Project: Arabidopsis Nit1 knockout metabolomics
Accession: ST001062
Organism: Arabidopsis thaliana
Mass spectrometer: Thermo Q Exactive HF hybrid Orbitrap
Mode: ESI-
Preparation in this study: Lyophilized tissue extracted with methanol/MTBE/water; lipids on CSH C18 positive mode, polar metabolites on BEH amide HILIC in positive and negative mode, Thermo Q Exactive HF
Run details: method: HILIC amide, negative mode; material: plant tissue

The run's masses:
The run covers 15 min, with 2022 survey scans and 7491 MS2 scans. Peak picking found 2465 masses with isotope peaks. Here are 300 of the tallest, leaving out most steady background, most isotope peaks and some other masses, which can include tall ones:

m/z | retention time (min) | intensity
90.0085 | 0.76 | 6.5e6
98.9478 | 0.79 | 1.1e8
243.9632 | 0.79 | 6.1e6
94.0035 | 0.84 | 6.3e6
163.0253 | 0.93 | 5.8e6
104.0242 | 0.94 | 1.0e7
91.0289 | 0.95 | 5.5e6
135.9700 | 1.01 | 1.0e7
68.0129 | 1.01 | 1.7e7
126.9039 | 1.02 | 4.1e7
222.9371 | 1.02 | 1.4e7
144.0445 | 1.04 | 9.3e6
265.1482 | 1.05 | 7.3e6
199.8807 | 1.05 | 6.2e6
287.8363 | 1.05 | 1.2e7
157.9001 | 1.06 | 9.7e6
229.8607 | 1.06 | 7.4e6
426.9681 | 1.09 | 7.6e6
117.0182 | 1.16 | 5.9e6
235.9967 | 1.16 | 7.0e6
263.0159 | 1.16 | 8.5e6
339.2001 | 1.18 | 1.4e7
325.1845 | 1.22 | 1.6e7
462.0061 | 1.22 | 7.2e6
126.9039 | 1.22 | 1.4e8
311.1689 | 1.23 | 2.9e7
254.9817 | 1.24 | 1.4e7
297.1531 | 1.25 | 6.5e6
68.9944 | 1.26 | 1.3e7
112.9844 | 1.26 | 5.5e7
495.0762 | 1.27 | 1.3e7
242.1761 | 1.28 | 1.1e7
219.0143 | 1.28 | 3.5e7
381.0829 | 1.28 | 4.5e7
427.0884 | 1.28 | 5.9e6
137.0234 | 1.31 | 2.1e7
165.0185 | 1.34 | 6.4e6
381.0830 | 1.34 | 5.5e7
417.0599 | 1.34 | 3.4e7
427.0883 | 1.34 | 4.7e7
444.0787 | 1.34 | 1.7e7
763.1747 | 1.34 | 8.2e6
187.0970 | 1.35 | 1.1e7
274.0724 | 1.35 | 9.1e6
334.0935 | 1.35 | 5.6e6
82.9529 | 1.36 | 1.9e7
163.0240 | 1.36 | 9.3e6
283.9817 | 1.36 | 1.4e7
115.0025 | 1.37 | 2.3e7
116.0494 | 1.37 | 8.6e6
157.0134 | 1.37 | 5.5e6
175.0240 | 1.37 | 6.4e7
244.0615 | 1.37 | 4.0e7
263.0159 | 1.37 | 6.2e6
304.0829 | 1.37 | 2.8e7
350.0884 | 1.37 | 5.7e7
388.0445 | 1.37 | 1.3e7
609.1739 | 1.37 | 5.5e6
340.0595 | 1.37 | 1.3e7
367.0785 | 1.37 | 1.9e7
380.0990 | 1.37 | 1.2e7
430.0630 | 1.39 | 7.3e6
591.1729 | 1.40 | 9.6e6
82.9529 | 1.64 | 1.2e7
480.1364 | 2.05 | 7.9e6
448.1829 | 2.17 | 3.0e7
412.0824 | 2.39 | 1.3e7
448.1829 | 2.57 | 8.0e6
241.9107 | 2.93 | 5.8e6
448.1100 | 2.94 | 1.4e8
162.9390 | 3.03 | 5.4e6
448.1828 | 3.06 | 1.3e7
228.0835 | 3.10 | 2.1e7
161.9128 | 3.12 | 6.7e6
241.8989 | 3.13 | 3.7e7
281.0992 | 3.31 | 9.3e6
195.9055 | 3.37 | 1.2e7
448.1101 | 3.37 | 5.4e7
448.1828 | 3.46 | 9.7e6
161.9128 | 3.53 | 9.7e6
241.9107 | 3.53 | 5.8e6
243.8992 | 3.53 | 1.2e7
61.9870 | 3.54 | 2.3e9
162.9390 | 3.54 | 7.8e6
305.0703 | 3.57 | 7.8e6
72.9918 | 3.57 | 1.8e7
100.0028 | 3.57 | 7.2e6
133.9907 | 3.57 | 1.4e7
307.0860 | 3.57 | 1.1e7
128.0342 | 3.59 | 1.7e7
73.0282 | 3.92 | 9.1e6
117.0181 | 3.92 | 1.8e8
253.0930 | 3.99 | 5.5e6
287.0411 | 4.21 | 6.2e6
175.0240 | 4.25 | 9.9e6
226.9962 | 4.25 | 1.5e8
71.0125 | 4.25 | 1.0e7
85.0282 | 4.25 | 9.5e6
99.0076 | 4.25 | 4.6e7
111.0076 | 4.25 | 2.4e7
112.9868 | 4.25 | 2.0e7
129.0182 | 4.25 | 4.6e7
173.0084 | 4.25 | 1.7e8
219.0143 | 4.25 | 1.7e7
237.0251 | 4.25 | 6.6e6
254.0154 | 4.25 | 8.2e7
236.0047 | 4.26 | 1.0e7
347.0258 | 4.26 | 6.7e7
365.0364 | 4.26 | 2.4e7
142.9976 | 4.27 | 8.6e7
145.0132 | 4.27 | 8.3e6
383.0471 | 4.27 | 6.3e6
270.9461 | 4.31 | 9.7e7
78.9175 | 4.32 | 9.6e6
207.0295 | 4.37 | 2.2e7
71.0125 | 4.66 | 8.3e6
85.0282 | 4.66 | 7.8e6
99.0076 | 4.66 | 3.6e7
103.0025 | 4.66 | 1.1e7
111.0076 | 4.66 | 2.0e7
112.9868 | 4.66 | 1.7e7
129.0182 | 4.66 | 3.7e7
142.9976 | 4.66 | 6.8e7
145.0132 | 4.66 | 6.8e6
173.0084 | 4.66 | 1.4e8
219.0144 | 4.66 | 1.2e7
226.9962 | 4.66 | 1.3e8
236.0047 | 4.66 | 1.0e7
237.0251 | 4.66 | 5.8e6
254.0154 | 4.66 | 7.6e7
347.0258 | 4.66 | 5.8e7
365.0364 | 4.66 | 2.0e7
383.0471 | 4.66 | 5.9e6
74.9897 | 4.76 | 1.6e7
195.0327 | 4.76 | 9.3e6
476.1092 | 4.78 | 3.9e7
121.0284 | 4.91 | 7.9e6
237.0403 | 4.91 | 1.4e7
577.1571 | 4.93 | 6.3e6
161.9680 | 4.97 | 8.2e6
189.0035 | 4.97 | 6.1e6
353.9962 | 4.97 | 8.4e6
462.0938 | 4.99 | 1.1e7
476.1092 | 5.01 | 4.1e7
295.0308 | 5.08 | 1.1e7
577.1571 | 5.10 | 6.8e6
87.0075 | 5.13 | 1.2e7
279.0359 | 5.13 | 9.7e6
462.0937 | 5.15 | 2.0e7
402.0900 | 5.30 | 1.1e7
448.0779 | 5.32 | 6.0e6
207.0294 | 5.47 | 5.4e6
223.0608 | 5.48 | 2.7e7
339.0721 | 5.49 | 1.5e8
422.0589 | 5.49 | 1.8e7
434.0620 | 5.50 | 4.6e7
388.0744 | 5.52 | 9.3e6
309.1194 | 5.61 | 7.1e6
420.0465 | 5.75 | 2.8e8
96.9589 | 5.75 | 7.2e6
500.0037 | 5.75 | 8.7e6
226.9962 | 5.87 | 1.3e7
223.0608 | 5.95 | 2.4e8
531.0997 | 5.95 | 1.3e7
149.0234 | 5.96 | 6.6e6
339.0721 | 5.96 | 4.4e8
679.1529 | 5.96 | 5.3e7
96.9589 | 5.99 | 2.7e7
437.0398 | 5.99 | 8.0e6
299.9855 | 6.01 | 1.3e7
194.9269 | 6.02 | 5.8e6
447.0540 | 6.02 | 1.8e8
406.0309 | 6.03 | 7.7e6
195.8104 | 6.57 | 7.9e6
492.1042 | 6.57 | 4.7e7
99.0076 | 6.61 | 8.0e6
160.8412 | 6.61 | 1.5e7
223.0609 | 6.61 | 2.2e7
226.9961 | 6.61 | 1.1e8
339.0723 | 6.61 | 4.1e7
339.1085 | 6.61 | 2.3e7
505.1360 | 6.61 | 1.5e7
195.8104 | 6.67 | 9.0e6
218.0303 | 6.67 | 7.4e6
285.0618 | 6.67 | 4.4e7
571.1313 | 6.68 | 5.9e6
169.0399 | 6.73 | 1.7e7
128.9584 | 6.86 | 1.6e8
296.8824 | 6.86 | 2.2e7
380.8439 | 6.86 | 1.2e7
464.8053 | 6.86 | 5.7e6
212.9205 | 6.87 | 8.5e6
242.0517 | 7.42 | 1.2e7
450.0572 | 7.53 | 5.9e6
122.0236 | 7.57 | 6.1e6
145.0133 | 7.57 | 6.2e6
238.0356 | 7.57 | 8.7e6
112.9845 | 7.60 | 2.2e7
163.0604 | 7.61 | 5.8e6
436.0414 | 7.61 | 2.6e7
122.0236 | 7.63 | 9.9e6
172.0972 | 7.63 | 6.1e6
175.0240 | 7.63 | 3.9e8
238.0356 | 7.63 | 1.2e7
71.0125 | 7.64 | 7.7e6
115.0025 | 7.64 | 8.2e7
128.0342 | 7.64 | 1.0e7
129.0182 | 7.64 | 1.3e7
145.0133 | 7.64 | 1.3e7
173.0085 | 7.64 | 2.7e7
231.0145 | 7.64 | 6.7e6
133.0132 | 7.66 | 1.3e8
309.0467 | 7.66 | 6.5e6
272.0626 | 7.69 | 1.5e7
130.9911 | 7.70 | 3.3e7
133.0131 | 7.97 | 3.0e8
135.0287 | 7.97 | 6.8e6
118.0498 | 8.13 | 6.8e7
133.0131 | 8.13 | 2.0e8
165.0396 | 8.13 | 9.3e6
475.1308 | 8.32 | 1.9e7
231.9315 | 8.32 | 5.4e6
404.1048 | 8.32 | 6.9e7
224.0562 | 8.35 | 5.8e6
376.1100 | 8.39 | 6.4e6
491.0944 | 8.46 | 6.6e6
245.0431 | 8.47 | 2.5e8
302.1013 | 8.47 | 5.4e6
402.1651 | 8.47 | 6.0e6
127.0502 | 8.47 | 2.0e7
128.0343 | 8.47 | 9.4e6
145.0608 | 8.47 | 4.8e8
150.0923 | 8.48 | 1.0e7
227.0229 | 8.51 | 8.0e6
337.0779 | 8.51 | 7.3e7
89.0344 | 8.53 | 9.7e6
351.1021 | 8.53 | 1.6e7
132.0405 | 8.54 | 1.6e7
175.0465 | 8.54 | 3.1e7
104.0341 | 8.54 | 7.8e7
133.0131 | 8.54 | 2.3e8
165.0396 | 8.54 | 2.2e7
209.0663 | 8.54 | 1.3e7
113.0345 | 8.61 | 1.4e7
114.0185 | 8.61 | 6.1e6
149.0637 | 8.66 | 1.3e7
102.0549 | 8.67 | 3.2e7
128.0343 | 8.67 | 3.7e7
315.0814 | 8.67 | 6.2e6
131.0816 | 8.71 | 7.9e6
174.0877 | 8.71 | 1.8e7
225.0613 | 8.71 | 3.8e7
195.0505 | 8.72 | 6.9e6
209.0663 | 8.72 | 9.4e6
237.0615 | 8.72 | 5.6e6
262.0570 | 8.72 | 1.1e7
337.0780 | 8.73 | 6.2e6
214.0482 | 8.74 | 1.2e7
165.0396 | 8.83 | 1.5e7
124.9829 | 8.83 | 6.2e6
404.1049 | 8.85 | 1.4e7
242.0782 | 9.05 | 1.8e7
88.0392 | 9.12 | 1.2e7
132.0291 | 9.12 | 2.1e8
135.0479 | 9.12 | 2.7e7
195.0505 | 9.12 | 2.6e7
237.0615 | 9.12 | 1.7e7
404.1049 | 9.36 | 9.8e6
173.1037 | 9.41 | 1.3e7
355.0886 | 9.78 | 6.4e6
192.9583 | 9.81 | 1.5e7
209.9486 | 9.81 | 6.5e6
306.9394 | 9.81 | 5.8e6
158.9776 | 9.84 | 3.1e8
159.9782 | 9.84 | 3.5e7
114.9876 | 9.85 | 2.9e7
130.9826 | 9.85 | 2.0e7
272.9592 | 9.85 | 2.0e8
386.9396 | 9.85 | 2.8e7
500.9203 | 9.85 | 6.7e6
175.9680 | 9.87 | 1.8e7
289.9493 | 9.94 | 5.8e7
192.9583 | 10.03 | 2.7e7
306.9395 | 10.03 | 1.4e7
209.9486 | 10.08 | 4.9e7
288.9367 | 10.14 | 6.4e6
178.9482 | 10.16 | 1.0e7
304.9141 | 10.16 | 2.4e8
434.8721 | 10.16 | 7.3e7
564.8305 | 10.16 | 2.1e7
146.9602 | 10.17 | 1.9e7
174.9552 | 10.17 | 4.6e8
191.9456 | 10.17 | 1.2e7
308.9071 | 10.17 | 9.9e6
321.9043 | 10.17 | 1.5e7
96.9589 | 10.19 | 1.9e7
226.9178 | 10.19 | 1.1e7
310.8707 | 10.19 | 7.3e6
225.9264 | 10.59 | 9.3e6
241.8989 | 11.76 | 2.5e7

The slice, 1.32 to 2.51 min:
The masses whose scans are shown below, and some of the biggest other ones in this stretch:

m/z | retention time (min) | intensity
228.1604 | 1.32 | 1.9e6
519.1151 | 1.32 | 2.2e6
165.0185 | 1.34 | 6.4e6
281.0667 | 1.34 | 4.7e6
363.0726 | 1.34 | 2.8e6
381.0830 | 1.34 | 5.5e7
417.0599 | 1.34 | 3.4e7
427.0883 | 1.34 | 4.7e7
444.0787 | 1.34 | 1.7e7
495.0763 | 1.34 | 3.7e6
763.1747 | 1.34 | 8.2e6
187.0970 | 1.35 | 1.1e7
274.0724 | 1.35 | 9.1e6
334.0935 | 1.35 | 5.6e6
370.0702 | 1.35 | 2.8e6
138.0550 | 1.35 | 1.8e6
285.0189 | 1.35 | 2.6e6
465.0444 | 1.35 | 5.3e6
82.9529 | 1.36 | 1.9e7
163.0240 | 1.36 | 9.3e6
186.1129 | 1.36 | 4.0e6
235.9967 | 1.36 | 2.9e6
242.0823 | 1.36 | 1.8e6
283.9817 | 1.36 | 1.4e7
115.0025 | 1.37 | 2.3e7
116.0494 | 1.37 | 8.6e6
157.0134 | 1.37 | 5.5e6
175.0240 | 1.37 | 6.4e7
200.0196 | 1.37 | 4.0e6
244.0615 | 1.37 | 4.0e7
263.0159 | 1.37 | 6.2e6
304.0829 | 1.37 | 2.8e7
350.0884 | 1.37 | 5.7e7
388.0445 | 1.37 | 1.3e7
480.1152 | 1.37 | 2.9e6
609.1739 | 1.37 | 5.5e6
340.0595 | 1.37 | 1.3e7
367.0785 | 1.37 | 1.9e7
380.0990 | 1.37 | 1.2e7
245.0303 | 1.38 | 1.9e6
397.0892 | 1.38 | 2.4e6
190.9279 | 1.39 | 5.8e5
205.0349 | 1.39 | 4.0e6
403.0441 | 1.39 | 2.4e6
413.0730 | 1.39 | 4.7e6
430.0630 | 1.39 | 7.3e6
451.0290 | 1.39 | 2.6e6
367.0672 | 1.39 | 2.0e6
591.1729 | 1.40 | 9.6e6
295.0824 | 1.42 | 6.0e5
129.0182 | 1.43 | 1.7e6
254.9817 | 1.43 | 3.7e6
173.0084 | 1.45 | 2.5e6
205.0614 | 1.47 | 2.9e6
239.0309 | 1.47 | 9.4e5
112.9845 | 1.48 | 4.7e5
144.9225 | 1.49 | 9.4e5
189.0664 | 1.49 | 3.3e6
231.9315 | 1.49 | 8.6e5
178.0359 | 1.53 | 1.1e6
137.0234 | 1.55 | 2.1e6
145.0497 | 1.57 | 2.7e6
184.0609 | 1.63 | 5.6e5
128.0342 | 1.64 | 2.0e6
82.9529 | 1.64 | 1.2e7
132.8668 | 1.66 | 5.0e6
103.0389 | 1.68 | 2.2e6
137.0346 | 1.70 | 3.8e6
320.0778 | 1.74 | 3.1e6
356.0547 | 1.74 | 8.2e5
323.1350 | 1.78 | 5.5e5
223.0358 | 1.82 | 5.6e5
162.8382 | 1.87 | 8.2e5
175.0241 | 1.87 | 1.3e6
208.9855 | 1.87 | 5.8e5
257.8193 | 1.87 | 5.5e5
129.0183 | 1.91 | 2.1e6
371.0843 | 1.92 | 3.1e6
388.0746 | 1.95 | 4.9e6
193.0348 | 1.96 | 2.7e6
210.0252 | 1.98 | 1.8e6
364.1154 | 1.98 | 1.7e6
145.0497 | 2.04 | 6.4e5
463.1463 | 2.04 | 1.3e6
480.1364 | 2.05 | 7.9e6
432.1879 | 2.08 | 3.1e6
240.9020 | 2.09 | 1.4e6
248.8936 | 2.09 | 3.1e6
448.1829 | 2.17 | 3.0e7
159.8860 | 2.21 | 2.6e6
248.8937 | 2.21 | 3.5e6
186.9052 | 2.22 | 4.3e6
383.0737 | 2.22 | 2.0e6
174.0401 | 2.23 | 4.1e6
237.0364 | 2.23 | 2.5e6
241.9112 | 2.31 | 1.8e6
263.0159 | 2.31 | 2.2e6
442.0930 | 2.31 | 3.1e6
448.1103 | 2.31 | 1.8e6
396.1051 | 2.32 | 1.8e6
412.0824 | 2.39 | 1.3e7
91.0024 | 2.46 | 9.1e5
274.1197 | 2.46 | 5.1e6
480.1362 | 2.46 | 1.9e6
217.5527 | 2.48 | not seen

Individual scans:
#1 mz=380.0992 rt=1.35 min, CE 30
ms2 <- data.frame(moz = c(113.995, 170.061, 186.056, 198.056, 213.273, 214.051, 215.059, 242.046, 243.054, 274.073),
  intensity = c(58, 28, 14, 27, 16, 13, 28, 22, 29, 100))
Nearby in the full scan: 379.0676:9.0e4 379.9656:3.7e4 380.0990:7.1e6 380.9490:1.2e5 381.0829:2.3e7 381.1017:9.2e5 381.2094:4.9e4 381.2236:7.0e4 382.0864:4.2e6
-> Ion formula C17H18NO9-; adduct and structure open. This ion alone may not settle the call. (p = 0.93).
Annotated peaks: 170.061: C11H8NO-; 186.056: C11H8NO2-; 198.056: C12H8NO2-; 214.051: C12H8NO3-; 242.046: C13H8NO4-

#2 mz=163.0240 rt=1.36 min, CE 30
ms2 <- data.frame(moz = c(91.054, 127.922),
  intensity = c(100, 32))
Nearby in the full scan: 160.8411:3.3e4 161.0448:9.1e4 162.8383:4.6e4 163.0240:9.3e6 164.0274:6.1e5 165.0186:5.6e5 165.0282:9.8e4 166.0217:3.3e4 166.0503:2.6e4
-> Ion formula probably C5H7O6-. This ion alone may not settle the call.

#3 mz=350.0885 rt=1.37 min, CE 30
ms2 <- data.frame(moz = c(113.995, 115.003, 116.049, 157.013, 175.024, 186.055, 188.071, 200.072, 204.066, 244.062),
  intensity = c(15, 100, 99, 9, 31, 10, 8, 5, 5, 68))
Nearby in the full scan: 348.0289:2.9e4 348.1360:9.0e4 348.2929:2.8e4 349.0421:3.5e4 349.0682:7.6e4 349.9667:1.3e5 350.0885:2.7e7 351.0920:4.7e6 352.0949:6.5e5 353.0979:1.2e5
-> Ion formula probably C16H16NO8-. (p = 0.82).
Annotated peaks: 115.003: C4H3O4-; 116.049: C8H6N-; 157.013: C6H5O5-; 175.024: C6H7O6-; 186.055: C11H8NO2-; 188.071: C11H10NO2-; 200.072: C12H10NO2-; 204.066: C11H10NO3-; 244.062: C13H10NO4-

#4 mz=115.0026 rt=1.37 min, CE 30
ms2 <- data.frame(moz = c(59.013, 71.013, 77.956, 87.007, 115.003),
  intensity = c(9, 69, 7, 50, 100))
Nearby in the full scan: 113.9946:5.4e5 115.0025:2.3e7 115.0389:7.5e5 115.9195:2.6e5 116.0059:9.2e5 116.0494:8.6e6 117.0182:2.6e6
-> Appears at about the same time as scan 3, which has this ion among its fragments, so it may be a piece broken off in the ion source. Without that clue: Ion C4H3O4-, likely [M-H]- of C4H4O4; structure open. This scan alone may not settle the call. (p = 0.81).
Annotated peaks: 59.013: C2H3O2-; 71.013: C3H3O2-; 87.007: C3H3O3-; 115.003: C4H3O4- precursor
Possible structures for C4H4O4 [M-H]- (probability): 31% Fumaric acid, O=C(O)C=CC(=O)O; 3% 3-hydroxy-4-oxobut-2-enoic acid, O=CC(O)=CC(=O)O; 3% 2-methyl-3-oxooxirane-2-carboxylic acid, CC1(C(=O)O)OC1=O; 63% not listed

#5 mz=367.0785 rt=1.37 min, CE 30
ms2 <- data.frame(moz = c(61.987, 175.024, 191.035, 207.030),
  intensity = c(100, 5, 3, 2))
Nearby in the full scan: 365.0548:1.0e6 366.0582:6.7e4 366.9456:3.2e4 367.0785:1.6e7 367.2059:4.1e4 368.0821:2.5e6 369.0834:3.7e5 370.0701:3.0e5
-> Appears at about the same time as scan 3, and together they fit one molecule, C15H15NO6, as [M+HCOO]- there and [M+NO3]- here. Without that clue: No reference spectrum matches. Ranked ion formulas (unconfirmed): C16H19N2O4S2-, score 0.35.

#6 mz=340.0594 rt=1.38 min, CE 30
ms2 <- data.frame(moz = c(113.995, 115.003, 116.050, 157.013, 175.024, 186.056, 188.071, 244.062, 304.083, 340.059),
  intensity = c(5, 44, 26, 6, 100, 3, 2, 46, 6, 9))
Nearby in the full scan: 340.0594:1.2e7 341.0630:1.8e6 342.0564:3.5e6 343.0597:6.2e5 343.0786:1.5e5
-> Elutes with scan 3, and together they fit one molecule, C15H15NO6, as [M+HCOO]- there and [M+Cl]- here. That would make the ion C15H15ClNO6-.
Annotated peaks: 113.995: CH5ClNO3-; 115.003: C4H3O4-; 116.050: C8H6N-; 157.013: C6H5O5-; 175.024: C6H7O6-; 244.062: C13H10NO4-; 340.059: C15H15ClNO6- precursor
Possible structures for C15H15NO6 [M+Cl]- (probability): 13% O=C1OC2C(O)COC2(O)C1(O)Cc1c[nH]c2ccccc12; 8% O=C1OC2C(O)COC2(OCc2c[nH]c3ccccc23)C1O; 4% O=C1OC(C(O)CO)C(=O)C1(O)Cc1c[nH]c2ccccc12 (in silico); 3% O=C1OC(C(O)CO)C(O)=C1OCc1c[nH]c2ccccc12 (in silico); 72% not listed

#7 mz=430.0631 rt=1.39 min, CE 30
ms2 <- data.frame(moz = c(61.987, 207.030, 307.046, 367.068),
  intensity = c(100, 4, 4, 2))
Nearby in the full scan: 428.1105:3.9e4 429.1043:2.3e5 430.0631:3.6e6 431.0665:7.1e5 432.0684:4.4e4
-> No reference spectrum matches. Ranked ion formulas (unconfirmed): C13H20NO13S-, score 0.26.

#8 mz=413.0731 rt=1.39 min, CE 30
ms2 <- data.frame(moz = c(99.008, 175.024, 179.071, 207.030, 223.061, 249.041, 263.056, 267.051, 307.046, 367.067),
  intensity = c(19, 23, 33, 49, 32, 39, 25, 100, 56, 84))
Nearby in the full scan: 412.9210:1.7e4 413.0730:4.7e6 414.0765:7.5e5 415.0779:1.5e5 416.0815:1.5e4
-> Ion formula probably C17H17O12-. This ion alone may not settle the call.

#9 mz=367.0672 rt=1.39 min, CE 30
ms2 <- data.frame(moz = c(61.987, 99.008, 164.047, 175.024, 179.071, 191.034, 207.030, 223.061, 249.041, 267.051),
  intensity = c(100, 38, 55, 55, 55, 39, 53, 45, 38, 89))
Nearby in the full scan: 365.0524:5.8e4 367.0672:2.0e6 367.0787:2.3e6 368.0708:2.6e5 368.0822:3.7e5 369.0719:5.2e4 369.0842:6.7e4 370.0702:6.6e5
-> Ion formula probably C16H15O10-. (p = 0.74) The spectrum may be mixed.
Annotated peaks: 99.008: C4H3O3-; 175.024: C6H7O6-; 179.071: C10H11O3-; 191.034: C10H7O4-; 207.030: C10H7O5-; 223.061: C11H11O5-; 249.041: C12H9O6-

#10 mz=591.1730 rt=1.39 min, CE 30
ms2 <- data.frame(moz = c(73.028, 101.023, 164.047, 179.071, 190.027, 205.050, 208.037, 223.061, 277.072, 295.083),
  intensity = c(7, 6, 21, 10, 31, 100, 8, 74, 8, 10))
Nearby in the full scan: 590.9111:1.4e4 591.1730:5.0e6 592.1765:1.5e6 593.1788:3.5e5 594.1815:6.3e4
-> [M-H]- of C28H32O14; probably Disinapoyl Hexoside, COc1cc(C=CC(=O)OC2OC(CO)C(O)C(O)C2OC(=O)C=Cc2cc(OC)c(O)c(OC)c2)cc(OC)c1O or a near isomer. (p = 0.88). Class: Cinnamic acids and derivatives.
Annotated peaks: 73.028: C3H5O2-; 101.023: C4H5O3-; 179.071: C10H11O3-; 205.050: C11H9O4-; 223.061: C11H11O5-
Possible structures for C28H32O14 [M-H]- (probability): 26% Disinapoyl Hexoside, COc1cc(C=CC(=O)OC2OC(CO)C(O)C(O)C2OC(=O)C=Cc2cc(OC)c(O)c(OC)c2)cc(OC)c1O; 74% not listed

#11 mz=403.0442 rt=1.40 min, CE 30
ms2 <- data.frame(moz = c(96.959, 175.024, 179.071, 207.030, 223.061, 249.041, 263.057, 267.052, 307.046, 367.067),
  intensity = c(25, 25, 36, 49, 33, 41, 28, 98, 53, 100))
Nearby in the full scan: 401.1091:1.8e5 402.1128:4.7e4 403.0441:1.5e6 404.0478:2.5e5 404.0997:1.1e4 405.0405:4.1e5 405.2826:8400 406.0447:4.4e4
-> Elutes with scan 8, and the two masses fit one molecule, C16H16O10, as [M+HCOO]- there and [M+Cl]- here. So this ion is probably C16H16ClO10-.
Annotated peaks: 175.024: C6H7O6-; 179.071: C10H11O3-; 207.030: C10H7O5-; 223.061: C11H11O5-; 249.041: C12H9O6-; 307.046: C14H11O8-

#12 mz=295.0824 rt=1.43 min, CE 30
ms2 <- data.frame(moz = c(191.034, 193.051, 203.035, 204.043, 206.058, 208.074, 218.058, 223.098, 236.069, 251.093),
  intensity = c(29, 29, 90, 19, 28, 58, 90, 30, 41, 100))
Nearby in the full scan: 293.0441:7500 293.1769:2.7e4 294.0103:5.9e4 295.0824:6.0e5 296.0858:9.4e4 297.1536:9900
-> Ion formula C14H15O7-; adduct and structure open. (p = 0.91).
Annotated peaks: 191.034: C10H7O4-; 193.051: C10H9O4-; 203.035: C11H7O4-; 223.098: C12H15O4-

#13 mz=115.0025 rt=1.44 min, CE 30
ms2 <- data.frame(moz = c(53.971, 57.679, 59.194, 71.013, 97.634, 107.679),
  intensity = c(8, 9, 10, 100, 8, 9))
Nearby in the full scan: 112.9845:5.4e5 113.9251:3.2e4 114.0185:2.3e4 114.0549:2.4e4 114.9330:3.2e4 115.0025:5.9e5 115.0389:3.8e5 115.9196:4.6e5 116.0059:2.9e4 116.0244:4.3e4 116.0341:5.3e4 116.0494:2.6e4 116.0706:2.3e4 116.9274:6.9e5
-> Comes out with scan 6, whose fragments include this mass, so it may be a piece formed before the scan. From this scan alone: Tentatively Fumaric acid, O=C(O)C=CC(=O)O (C4H4O4, [M-H]-). This scan alone may not settle the call. (p = 0.62).
Annotated peaks: 71.013: C3H3O2-
Possible structures for C4H4O4 [M-H]- (probability): 62% Fumaric acid, O=C(O)C=CC(=O)O; 38% not listed

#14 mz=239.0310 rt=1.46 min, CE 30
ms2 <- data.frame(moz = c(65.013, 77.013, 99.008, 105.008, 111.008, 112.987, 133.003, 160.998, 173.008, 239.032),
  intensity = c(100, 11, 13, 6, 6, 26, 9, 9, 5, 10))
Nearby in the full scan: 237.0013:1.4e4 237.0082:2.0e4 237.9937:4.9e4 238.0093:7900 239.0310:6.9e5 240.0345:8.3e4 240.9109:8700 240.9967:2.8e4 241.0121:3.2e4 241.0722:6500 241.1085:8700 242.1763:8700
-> Ion C9H7N2O6-, likely [M-H]- of C9H8N2O6; structure open. (p = 0.70).
Annotated peaks: 65.013: C3HN2-; 77.013: C4HN2-; 99.008: C4H3O3-; 111.008: C5H3O3-; 112.987: C4HO4-; 173.008: C6H5O6-

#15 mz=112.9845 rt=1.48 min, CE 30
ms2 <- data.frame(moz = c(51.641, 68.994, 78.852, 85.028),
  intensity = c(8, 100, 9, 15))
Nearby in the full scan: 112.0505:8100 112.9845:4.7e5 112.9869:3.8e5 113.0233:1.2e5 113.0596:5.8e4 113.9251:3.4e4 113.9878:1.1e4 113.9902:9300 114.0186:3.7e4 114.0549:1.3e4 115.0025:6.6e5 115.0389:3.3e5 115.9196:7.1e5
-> Ion formula C2F3O2-; adduct and structure open. (p = 0.99) Class: Carboxylic acids and derivatives. The spectrum may be mixed.
Annotated peaks: 68.994: CF3-

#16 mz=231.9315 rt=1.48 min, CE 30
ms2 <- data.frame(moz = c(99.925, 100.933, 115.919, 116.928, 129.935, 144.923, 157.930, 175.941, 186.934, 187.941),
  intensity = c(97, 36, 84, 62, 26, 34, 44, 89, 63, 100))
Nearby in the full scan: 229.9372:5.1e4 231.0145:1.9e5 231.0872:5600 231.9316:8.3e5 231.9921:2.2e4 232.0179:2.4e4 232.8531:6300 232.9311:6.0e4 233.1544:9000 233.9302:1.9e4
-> Likely inorganic or metal-containing ion. (p = 0.80)

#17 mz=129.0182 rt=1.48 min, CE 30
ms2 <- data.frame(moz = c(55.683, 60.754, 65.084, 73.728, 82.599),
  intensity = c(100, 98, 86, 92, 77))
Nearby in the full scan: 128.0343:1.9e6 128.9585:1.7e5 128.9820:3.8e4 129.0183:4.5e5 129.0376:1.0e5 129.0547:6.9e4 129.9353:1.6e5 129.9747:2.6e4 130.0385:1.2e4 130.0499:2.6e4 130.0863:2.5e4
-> Ion formula probably C5H5O4-. This scan alone may not settle the call. Some main peaks are unassigned, so the spectrum may be mixed.

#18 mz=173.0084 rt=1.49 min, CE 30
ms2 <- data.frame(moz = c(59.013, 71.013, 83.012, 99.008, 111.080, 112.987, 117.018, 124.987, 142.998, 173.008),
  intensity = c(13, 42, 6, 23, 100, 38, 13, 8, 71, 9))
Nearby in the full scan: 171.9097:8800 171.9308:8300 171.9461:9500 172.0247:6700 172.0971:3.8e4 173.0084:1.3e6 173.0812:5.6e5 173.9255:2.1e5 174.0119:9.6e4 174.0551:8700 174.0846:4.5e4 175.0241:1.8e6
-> Ion formula C6H5O6-; adduct and structure open. (p = 1.00).
Annotated peaks: 59.013: C2H3O2-; 71.013: C3H3O2-; 83.012: C4H3O2-; 99.008: C4H3O3-; 112.987: C4HO4-; 117.018: C4H5O4-; 142.998: C5H3O5-; 173.008: C6H5O6- precursor

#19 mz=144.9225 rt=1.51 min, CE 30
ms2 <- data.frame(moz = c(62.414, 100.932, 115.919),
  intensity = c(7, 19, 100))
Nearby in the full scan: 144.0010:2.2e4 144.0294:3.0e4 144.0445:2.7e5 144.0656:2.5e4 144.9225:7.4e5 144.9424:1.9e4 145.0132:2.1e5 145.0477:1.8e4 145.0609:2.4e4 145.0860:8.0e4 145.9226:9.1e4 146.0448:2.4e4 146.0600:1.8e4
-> Likely inorganic or metal-containing ion. (p = 0.80)

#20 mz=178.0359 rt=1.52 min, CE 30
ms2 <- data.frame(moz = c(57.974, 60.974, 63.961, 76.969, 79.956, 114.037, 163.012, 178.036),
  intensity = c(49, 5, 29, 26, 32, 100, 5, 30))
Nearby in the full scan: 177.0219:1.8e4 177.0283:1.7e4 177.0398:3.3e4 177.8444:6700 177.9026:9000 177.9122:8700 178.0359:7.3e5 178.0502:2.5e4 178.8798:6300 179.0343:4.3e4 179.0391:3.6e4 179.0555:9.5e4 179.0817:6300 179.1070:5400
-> Likely inorganic or metal-containing ion. (p = 0.80)

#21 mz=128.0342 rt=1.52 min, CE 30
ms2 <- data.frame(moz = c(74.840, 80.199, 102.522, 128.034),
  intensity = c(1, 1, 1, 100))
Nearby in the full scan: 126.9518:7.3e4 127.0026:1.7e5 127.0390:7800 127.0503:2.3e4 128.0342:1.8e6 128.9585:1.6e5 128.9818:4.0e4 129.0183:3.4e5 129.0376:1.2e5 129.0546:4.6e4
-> Ion formula C5H6NO3-; adduct and structure open. This scan alone may not settle the call.

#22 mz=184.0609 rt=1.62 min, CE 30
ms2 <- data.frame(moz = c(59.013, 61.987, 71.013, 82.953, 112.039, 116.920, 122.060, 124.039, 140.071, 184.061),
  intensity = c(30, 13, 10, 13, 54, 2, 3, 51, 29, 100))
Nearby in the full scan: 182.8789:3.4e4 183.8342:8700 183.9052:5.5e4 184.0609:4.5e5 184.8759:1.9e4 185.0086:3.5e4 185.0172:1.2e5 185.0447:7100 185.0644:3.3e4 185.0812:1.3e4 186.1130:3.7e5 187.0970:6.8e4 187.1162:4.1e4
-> Ion formula C8H10NO4-; adduct and structure open. (p = 1.00).
Annotated peaks: 59.013: C2H3O2-; 71.013: C3H3O2-; 112.039: C5H6NO2-; 122.060: C7H8NO-; 124.039: C6H6NO2-; 140.071: C7H10NO2-; 184.061: C8H10NO4- precursor

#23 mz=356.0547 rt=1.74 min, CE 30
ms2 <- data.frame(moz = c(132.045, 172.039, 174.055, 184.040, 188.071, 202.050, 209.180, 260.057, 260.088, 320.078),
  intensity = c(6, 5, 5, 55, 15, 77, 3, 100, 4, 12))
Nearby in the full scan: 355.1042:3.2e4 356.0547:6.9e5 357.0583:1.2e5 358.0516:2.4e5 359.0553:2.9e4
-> Ion formula probably C15H15ClNO7-. This ion alone may not settle the call. (p = 0.73).
Annotated peaks: 132.045: C8H6NO-; 172.039: C10H6NO2-; 174.055: C10H8NO2-; 184.040: C11H6NO2-; 188.071: C11H10NO2-; 202.050: C11H8NO3-

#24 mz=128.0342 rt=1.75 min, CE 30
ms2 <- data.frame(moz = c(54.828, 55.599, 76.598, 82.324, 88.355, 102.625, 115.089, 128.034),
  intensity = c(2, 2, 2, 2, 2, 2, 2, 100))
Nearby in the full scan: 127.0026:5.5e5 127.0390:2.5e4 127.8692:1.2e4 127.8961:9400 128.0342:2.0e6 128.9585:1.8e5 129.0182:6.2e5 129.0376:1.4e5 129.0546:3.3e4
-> Ion formula probably C5H6NO3-. This scan alone may not settle the call.

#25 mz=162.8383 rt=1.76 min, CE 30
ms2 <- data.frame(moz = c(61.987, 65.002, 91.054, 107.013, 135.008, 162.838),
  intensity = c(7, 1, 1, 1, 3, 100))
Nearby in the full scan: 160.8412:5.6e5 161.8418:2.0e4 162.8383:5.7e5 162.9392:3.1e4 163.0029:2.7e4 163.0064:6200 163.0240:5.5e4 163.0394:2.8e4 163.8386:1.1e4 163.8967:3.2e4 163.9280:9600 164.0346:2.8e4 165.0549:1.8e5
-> Likely inorganic or metal-containing ion. This scan alone may not settle the call. (p = 0.76)

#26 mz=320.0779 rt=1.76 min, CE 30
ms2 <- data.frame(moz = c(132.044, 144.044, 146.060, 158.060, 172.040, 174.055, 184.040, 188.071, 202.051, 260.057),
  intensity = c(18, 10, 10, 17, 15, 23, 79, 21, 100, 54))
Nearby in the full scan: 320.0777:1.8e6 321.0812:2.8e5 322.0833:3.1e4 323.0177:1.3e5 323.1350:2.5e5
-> Ion formula probably C15H14NO7-. (p = 0.75).
Annotated peaks: 132.044: C8H6NO-; 144.044: C9H6NO-; 146.060: C9H8NO-; 158.060: C10H8NO-; 172.040: C10H6NO2-; 174.055: C10H8NO2-; 184.040: C11H6NO2-; 188.071: C11H10NO2-; 202.051: C11H8NO3-

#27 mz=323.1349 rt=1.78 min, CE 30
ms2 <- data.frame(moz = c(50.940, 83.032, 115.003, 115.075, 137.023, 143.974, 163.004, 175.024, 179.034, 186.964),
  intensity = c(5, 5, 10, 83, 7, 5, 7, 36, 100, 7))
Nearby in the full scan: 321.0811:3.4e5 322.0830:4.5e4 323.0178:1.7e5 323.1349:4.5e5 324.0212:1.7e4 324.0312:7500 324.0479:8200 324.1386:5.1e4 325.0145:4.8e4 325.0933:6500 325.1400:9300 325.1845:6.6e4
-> Ion formula probably C13H23O9-. (p = 0.58).
Annotated peaks: 115.003: C4H3O4-; 115.075: C6H11O2-; 137.023: C7H5O3-; 175.024: C6H7O6-

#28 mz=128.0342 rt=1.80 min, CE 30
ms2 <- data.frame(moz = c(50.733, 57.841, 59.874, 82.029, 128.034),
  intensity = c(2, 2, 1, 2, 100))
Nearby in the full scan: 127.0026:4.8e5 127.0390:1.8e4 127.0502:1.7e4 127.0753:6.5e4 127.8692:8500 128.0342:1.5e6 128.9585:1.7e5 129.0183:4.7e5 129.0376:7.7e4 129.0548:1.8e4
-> Ion formula C5H6NO3-; adduct and structure open. This scan alone may not settle the call.

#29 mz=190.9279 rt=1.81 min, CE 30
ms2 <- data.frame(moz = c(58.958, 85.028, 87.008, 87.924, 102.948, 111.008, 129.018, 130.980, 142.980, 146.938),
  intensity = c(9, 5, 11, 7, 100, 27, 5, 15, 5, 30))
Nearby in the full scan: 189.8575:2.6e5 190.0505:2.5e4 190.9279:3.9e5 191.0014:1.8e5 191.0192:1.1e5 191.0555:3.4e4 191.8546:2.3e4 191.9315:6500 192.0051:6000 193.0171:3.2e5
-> Likely inorganic or metal-containing ion. (p = 0.80)

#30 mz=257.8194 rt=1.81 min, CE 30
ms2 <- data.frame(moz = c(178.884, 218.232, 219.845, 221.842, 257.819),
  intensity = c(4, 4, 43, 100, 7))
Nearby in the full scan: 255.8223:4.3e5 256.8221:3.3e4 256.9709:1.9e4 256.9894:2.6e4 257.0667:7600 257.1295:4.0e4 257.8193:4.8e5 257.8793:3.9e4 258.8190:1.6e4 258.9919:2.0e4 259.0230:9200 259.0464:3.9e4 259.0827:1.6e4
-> Likely inorganic or metal-containing ion. (p = 0.65)

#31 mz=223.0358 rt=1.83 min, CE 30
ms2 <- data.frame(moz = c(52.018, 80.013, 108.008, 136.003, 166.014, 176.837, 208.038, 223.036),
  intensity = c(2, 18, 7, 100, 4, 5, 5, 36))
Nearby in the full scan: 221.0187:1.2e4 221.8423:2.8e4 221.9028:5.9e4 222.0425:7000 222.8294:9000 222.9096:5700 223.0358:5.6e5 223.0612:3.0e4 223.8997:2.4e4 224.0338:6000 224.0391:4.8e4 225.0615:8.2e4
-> Ion formula probably C9H7N2O5-. (p = 0.55).
Annotated peaks: 80.013: C4H2NO-; 223.036: C9H7N2O5- precursor

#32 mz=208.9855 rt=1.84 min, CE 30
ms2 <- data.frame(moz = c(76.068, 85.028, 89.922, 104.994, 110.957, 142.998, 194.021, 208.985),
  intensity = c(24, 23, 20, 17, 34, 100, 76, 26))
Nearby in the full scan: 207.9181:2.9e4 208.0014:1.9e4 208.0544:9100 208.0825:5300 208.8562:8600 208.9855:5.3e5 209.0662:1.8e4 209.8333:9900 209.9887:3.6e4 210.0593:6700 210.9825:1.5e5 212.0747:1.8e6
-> Likely inorganic or metal-containing ion. This scan alone may not settle the call. (p = 0.78)

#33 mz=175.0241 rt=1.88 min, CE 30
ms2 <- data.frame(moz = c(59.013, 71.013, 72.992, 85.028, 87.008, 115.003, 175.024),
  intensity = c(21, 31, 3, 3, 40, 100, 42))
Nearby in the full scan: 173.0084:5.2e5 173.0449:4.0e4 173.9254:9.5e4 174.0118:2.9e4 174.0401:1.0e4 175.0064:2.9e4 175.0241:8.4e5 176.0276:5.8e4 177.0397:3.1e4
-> C6H8O6, seen as [M-H]-. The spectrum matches Ascorbic acid, O=C1OC(C(O)CO)C(O)=C1O (MSI level 2). Ambiguous: OCC(O)c1oc(O)c(O)c1O fits too. Class: Organoheterocyclic compounds > Dihydrofurans.
Annotated peaks: 59.013: C2H3O2-; 71.013: C3H3O2-; 72.992: C2HO3-; 85.028: C4H5O2-; 87.008: C3H3O3-; 115.003: C4H3O4-; 175.024: C6H7O6- precursor

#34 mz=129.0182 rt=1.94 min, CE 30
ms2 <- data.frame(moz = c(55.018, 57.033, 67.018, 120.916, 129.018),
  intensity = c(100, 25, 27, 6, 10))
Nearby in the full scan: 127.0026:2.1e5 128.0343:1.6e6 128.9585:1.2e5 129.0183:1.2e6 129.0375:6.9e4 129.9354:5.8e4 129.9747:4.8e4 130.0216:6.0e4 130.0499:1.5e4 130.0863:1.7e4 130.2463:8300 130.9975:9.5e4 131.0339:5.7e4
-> Ion formula C5H5O4-; adduct and structure open. (p = 0.99).
Annotated peaks: 55.018: C3H3O-; 57.033: C3H5O-; 67.018: C4H3O-; 129.018: C5H5O4- precursor

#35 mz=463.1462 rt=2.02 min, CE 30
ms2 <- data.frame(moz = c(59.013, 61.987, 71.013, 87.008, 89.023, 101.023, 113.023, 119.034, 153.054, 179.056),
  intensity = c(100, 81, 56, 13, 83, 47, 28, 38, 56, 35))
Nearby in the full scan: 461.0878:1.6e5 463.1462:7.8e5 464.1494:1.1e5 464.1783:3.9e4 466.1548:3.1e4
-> Ion formula C19H27O13-; adduct and structure open. (p = 0.99).
Annotated peaks: 59.013: C2H3O2-; 71.013: C3H3O2-; 87.008: C3H3O3-; 89.023: C3H5O3-; 101.023: C4H5O3-; 113.023: C5H5O3-; 119.034: C4H7O4-; 153.054: C8H9O3-; 179.056: C6H11O6-

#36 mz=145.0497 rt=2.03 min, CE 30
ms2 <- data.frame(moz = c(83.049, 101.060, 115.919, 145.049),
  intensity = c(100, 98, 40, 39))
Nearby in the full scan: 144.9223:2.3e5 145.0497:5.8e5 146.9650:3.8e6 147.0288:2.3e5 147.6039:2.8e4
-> Ion formula C6H9O4-; adduct and structure open. (p = 1.00).
Annotated peaks: 83.049: C5H7O-; 101.060: C5H9O2-; 145.049: C6H9O4- precursor

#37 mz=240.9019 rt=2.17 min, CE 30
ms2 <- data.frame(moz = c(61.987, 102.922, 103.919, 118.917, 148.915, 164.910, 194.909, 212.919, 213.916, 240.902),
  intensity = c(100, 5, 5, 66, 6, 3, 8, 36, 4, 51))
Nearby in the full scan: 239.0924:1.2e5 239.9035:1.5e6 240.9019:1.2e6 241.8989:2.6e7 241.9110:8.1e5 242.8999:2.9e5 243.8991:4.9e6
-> Likely inorganic or metal-containing ion. (p = 0.80)

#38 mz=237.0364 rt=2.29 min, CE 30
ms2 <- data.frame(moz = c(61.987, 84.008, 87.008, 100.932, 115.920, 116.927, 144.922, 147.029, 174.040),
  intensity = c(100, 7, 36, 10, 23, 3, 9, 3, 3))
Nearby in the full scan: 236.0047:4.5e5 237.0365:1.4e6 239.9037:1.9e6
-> Ion formula C6H9N2O8-; adduct and structure open. (p = 0.96). Class: Organooxygen compounds.
Annotated peaks: 84.008: C3H2NO2-; 87.008: C3H3O3-

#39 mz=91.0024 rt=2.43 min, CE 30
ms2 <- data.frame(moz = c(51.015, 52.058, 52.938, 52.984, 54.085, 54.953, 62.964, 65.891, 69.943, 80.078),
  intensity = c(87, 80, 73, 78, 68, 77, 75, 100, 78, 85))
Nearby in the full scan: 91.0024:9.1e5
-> Likely inorganic or metal-containing ion. (p = 0.65)

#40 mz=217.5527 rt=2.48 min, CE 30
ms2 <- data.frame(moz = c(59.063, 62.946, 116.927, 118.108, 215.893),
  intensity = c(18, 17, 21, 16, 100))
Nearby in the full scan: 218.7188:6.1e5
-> Likely inorganic or metal-containing ion. (p = 0.65)

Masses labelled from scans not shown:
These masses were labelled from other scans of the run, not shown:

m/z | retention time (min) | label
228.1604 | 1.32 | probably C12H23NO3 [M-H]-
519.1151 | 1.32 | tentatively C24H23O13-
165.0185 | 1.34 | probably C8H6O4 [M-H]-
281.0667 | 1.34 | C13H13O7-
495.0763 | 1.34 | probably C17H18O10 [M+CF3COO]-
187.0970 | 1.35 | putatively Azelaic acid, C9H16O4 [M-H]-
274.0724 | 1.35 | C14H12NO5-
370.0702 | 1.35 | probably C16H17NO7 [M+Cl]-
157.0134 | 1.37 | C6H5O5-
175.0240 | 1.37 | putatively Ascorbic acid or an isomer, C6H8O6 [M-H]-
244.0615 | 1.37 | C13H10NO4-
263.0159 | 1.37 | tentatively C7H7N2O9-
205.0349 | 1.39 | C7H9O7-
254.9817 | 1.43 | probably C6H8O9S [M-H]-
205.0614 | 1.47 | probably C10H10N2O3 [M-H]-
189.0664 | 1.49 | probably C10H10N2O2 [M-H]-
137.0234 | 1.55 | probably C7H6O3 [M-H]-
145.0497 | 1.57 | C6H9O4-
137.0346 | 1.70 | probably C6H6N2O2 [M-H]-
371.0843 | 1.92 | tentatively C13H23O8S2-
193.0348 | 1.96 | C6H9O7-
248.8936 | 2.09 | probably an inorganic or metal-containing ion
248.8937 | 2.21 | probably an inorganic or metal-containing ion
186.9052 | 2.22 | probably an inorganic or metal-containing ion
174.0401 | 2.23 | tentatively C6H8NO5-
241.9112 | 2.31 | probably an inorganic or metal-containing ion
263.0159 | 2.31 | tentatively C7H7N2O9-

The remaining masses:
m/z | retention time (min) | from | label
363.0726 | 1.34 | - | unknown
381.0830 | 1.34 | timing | probably [M-H]- of the molecule that gives 495.0763 (C17H18O10)
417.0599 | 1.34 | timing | probably [M+Cl]- of the molecule that gives 495.0763 (C17H18O10)
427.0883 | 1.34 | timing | probably [M+HCOO]- of the molecule that gives 495.0763 (C17H18O10)
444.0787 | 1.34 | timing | probably [M+NO3]- of the molecule that gives 495.0763 (C17H18O10)
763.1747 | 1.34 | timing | probably [2M-H]- of the molecule that gives 495.0763 (C17H18O10)
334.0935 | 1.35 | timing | probably [M-H]- of the molecule that gives 370.0702 (C16H17NO7)
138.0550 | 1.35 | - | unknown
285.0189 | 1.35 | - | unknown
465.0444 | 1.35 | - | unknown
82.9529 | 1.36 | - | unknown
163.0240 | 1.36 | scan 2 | tentatively C5H7O6-
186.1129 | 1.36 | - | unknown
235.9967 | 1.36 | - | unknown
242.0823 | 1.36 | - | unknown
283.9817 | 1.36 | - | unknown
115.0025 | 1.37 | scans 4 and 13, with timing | tentatively Fumaric acid, C4H4O4 [M-H]-, though it may just be an in-source fragment of the molecule that gives 340.0595 (C15H15NO6)
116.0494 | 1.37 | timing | probably an in-source fragment of the molecule that gives 340.0595 (C15H15NO6)
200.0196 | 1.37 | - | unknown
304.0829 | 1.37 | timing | probably [M-H]- of the molecule that gives 340.0595 (C15H15NO6)
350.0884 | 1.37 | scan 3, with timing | probably [M+HCOO]- of the molecule that gives 340.0595 (C15H15NO6)
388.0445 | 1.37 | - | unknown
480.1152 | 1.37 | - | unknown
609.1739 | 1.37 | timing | probably [2M-H]- of the molecule that gives 340.0595 (C15H15NO6)
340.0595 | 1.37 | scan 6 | probably C15H15NO6 [M+Cl]-
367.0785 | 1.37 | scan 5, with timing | probably [M+NO3]- of the molecule that gives 340.0595 (C15H15NO6)
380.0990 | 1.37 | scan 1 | probably C17H18NO9-
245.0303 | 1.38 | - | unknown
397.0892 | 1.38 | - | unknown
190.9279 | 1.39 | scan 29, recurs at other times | probably an inorganic or metal-containing ion (perhaps background, or a peak's tail)
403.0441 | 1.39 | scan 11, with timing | probably [M+Cl]- of the molecule that gives 413.0730 (tentatively C16H16O10)
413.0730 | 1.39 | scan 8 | tentatively C17H17O12-, which with 403.0441 and 430.0630 fits [M+HCOO]- of C16H16O10
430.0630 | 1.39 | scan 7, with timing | probably [M+NO3]- of the molecule that gives 413.0730 (tentatively C16H16O10)
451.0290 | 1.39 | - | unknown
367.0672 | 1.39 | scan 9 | tentatively C16H15O10- (the spectrum may be mixed)
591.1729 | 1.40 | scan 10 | likely Disinapoyl Hexoside or an isomer, C28H32O14 [M-H]-
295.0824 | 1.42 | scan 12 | C14H15O7-
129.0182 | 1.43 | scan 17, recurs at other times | tentatively C5H5O4- (the spectrum may be mixed) (perhaps background, or a peak's tail)
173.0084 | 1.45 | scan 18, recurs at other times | C6H5O6- (perhaps background, or a peak's tail)
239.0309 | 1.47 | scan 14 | probably C9H8N2O6 [M-H]-
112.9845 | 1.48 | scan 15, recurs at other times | C2F3O2- (the spectrum may be mixed) (perhaps background, or a peak's tail)
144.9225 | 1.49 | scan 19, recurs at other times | probably an inorganic or metal-containing ion (perhaps background, or a peak's tail)
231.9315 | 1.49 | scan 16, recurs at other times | probably an inorganic or metal-containing ion (perhaps background, or a peak's tail)
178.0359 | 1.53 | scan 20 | probably an inorganic or metal-containing ion
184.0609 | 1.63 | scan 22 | C8H10NO4-
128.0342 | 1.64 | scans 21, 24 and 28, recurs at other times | probably C5H6NO3- (perhaps background, or a peak's tail)
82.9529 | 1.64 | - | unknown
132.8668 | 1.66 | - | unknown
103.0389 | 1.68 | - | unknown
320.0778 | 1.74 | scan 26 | tentatively C15H14NO7-
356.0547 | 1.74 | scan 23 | tentatively C15H15ClNO7-
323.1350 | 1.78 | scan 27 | tentatively C13H23O9-
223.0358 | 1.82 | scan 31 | tentatively C9H7N2O5-
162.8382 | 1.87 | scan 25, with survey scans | probably an isotope peak of 160.8412
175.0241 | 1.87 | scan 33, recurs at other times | putatively Ascorbic acid or an isomer, C6H8O6 [M-H]- (perhaps background, or a peak's tail)
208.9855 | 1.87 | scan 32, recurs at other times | probably an inorganic or metal-containing ion (perhaps background, or a peak's tail)
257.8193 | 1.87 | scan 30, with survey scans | probably an isotope peak of 255.8223
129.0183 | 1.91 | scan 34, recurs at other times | C5H5O4- (perhaps background, or a peak's tail)
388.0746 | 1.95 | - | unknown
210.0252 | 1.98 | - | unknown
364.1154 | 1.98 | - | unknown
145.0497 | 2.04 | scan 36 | C6H9O4-
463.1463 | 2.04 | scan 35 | C19H27O13-
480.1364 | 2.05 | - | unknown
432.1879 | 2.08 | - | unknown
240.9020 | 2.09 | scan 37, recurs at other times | probably an inorganic or metal-containing ion (perhaps background, or a peak's tail)
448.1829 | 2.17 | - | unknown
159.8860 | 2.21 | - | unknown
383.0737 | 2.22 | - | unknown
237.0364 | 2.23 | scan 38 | C6H9N2O8-
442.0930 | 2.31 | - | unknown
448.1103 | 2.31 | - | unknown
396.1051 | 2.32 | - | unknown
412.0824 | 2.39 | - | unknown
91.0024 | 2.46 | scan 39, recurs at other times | probably an inorganic or metal-containing ion (perhaps background, or a peak's tail)
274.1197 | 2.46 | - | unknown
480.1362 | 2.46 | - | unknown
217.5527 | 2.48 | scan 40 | probably an inorganic or metal-containing ion (not in the survey scan, so doubtful)

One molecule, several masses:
- At 1.34 min, 6 masses probably come from one molecule, C17H18O10: 495.0763 [M+CF3COO]-, 381.0830 [M-H]-, 427.0883 [M+HCOO]-, 417.0599 [M+Cl]-, 444.0787 [M+NO3]- and 763.1747 [2M-H]-.
- At 1.35 min, 2 masses probably come from one molecule, C16H17NO7: 370.0702 [M+Cl]- and 334.0935 [M-H]-.
- At 1.37 min, 6 masses probably come from one molecule, C15H15NO6: 340.0595 [M+Cl]-, 304.0829 [M-H]-, 350.0884 [M+HCOO]-, 367.0785 [M+NO3]-, 609.1739 [2M-H]- and 116.0494 fragment.
- At 1.39 min, 3 masses probably come from one molecule, C16H16O10: 413.0730 [M+HCOO]-, 403.0441 [M+Cl]- and 430.0630 [M+NO3]-.